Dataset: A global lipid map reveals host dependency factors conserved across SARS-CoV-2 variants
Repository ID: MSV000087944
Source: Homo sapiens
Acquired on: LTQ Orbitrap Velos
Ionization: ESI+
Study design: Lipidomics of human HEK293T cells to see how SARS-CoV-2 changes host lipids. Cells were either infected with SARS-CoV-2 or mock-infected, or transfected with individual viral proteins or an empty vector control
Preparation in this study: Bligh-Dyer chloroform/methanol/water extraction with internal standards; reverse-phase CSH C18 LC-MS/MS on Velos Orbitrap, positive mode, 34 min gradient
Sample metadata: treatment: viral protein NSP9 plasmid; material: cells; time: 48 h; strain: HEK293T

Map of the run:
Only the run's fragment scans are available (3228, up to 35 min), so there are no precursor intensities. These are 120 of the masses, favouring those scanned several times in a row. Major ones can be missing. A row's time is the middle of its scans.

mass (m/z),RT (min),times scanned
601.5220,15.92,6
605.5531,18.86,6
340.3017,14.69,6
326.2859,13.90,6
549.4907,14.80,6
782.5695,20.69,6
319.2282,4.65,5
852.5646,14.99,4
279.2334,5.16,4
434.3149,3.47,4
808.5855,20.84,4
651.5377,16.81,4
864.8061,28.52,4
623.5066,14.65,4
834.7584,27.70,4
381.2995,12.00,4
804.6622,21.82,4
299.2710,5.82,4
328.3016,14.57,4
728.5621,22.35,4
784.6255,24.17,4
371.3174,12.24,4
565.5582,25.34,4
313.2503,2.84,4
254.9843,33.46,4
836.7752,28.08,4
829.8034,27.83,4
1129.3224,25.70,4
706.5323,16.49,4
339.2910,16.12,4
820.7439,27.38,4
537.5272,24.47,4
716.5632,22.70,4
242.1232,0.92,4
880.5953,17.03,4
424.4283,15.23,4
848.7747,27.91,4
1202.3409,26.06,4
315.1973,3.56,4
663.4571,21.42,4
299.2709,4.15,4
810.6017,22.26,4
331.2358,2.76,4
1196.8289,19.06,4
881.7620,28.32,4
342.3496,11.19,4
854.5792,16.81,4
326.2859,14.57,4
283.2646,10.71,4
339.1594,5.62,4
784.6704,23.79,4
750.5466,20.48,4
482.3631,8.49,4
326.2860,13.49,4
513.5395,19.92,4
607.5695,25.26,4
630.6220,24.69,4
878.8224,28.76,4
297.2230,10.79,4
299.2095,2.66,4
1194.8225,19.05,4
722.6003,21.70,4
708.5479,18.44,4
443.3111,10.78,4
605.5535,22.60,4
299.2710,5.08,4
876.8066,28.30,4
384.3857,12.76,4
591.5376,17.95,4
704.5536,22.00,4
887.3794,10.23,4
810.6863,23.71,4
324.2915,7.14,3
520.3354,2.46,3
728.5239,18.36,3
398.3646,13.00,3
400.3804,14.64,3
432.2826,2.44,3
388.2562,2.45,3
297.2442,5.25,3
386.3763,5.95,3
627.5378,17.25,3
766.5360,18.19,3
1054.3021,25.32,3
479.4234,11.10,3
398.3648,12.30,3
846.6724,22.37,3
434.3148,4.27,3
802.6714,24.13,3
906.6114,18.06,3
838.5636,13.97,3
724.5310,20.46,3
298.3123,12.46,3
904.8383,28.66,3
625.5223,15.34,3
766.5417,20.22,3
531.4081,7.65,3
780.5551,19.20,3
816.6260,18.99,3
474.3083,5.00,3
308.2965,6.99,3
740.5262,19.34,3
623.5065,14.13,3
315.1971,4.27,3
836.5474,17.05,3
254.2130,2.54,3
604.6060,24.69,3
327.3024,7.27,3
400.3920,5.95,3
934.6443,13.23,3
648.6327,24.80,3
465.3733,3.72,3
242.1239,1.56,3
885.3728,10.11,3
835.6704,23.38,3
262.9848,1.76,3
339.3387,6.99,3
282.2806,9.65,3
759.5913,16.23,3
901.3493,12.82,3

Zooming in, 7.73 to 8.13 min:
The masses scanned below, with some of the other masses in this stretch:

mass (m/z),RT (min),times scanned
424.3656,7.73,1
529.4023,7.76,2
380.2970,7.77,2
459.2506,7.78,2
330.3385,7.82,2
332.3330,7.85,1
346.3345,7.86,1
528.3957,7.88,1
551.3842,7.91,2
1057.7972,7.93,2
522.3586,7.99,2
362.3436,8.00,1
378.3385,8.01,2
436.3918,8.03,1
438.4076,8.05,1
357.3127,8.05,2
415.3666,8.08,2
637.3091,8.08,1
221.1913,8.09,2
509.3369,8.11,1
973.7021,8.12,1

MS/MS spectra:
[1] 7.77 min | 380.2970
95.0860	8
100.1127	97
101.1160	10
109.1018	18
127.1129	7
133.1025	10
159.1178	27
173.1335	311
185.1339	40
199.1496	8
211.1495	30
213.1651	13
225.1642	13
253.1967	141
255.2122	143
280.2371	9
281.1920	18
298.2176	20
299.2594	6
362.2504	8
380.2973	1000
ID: Ion C26H38NO+, likely [M+H]+ of C26H37NO; structure open.
Peak assignments:
380.2973 precursor
298.2176 C20H28NO+ (loss of C6H10)
281.1920 C20H25O+ (loss of C6H13N)
255.2122 C19H27+
253.1967 C19H25+
225.1642 C17H21+
213.1651 C16H21+
211.1495 C16H19+
185.1339 C14H17+
173.1335 C13H17+
159.1178 C12H15+
109.1018 C8H13+
100.1127 C6H14N+

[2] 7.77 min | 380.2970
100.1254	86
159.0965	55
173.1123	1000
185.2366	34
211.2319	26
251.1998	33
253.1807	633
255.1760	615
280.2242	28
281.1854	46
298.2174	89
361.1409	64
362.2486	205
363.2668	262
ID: Composition C26H38NO+; not identified further. This scan alone may not settle the call.

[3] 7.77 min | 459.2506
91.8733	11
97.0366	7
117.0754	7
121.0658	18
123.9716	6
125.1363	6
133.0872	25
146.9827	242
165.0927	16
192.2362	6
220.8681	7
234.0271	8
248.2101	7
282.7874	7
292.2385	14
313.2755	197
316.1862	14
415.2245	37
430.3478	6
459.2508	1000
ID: Ion C21H41NaO7P+, likely [M+Na]+ of C21H41O7P; structure open.
Chance of each structure for C21H41O7P [M+Na]+:
C=COP(=O)(O)OCC(O)COC(=O)CCCCCCCCCCCCCCC, p=25%
CCCCCCCCCCCCCCCC(=O)OCC(O)COP1(=O)OCCO1 (in silico), p=10%
not listed, p=65%
Peak assignments:
459.2508 precursor
415.2245 C19H37NaO6P+ (loss of C2H4O)
313.2755 C19H37O3+
165.0927 C10H13O2+
146.9827 C2H5NaO4P+
133.0872 C6H13O3+
121.0658 C8H9O+

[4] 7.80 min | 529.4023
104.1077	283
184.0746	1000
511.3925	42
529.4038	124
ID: Formula candidates: C32H53N2O4+ 0.89. Under C32H53N2O4+: assigned product ions: 511.3925 C32H51N2O3+, 104.1077 C5H14NO+.

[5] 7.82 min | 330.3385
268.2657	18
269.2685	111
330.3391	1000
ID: Composition C20H44NO2+; not identified further. This scan alone may not settle the call.

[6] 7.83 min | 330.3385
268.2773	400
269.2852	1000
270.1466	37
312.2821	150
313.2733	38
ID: Composition C20H44NO2+; not identified further.
Chance of each structure for C20H40O2 [M+NH4]+:
eicosanoate, CCCCCCCCCCCCCCCCCCCC(=O)O, p=49%
ethyl stearate, CCCCCCCCCCCCCCCCCC(=O)OCC, p=8%
[3-methyl-3-(4,8,12-trimethyltridecyl)oxiran-2-yl]methanol, CC(C)CCCC(C)CCCC(C)CCCC1(C)OC1CO, p=6%
Decyl decanoate, CCCCCCCCCCOC(=O)CCCCCCCCC, p=3%
not listed, p=34%
Peak assignments:
269.2852 C18H37O+ (loss of C2H7NO)

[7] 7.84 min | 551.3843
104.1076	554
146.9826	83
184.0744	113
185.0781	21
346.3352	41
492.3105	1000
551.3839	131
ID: Best ion formula, uncertain: C32H52N2NaO4+. This ion alone may not settle the call.
Peak assignments:
551.3839 precursor
492.3105 C29H43NNaO4+ (loss of C3H9N)
104.1076 C5H14NO+

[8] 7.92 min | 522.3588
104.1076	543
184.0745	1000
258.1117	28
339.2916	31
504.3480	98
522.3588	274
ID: LPC 18:1, C26H52NO7P, [M+H]+; lysophosphatidylcholine by its class-specific fragments.
Peak assignments:
522.3588 precursor
504.3480 C26H51NO6P+ (loss of H2O)
184.0745 C5H15NO4P+
104.1076 C5H14NO+

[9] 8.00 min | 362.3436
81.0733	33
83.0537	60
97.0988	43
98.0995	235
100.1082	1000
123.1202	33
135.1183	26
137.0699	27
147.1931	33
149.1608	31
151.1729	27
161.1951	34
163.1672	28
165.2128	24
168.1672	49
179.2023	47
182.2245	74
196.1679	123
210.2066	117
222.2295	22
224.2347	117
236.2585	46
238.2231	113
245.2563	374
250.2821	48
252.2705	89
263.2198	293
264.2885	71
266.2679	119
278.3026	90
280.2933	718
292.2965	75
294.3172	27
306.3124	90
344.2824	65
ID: Best ion formula, uncertain: C24H44NO+. Some main peaks are unassigned, so the spectrum may be mixed.

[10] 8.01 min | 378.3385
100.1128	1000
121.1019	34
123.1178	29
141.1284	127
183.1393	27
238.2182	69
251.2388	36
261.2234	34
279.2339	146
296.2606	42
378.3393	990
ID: Composition C24H44NO2+; not identified further.
Peak assignments:
378.3393 precursor
296.2606 C18H34NO2+ (loss of C6H10)
279.2339 C18H31O2+ (loss of C6H13N)
238.2182 C15H28NO+
141.1284 C9H17O+
100.1128 C6H14N+

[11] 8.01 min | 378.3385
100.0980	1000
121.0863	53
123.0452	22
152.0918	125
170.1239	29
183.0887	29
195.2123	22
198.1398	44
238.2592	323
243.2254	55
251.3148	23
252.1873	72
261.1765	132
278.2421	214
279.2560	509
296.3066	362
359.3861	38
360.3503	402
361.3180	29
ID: Best ion formula, uncertain: C24H44NO2+. Some main peaks are unassigned, so the spectrum may be mixed.

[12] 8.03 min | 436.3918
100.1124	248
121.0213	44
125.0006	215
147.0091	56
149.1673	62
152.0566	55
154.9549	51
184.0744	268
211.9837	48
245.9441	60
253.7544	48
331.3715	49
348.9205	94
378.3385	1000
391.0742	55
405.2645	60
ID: Fragments with one fitting formula: 100.1124 C6H14N+. Formula candidates: C26H50N3O2+ 0.10.

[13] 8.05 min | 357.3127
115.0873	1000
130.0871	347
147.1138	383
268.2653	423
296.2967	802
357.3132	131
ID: Composition C20H41N2O3+; not identified further.
Peak assignments:
357.3132 precursor
296.2967 C19H38NO+ (loss of CH3NO2)
268.2653 C17H34NO+ (loss of C3H7NO2)
147.1138 C6H15N2O2+
130.0871 C6H12NO2+
115.0873 C5H11N2O+

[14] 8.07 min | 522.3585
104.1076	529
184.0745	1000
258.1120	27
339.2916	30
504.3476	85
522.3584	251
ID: Fragments are those of a lysophosphatidylcholine. Mass fits LPC 18:1, C26H52NO7P, as [M+H]+. The chain is known only by its carbons and double bonds.
Peak assignments:
522.3584 precursor
504.3476 C26H51NO6P+ (loss of H2O)
184.0745 C5H15NO4P+
104.1076 C5H14NO+

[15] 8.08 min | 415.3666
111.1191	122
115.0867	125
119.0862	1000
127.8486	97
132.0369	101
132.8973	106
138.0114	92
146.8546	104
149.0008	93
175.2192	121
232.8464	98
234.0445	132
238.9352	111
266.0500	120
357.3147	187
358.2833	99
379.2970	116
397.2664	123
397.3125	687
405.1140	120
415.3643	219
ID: Fragments with one fitting formula: 119.0862 C9H11+, 115.0867 C5H11N2O+.

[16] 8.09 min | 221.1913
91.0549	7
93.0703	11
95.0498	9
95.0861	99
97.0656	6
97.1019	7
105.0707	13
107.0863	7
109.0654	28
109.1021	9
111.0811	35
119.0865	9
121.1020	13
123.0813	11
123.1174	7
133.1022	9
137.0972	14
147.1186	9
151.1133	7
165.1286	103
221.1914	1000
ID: Ion C15H25O+, likely [M+H]+ of C15H24O; structure open.
Peak assignments:
221.1914 precursor
165.1286 C11H17O+ (loss of C4H8)
151.1133 C10H15O+ (loss of C5H10)
147.1186 C11H15+ (loss of C4H10O)
137.0972 C9H13O+ (loss of C6H12)
133.1022 C10H13+ (loss of C5H12O)
123.1174 C9H15+ (loss of C6H10O)
123.0813 C8H11O+ (loss of C7H14)
121.1020 C9H13+
119.0865 C9H11+
111.0811 C7H11O+
109.1021 C8H13+
109.0654 C7H9O+
107.0863 C8H11+
105.0707 C8H9+
97.1019 C7H13+
97.0656 C6H9O+
95.0861 C7H11+
95.0498 C6H7O+
93.0703 C7H9+
91.0549 C7H7+

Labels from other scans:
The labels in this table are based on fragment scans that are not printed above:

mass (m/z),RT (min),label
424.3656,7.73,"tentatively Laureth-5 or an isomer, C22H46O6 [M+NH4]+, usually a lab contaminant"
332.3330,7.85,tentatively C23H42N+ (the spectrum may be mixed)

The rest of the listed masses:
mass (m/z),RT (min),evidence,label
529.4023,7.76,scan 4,unlabelled
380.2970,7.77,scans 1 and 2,probably C26H37NO [M+H]+
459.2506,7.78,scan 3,probably C21H41O7P [M+Na]+
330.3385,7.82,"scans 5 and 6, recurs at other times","probably C20H44NO2+ (perhaps background, or a peak's tail)"
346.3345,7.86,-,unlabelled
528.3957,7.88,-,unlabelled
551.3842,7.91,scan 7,tentatively C32H52N2NaO4+
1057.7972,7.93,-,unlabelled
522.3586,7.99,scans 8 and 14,"LPC 18:1, C26H52NO7P [M+H]+"
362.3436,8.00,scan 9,tentatively C24H44NO+ (the spectrum may be mixed)
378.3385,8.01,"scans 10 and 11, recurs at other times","C24H44NO2+ (perhaps background, or a peak's tail)"
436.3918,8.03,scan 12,unlabelled
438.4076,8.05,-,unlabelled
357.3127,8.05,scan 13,C20H41N2O3+
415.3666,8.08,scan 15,unlabelled
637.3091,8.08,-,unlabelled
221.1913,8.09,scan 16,probably C15H24O [M+H]+
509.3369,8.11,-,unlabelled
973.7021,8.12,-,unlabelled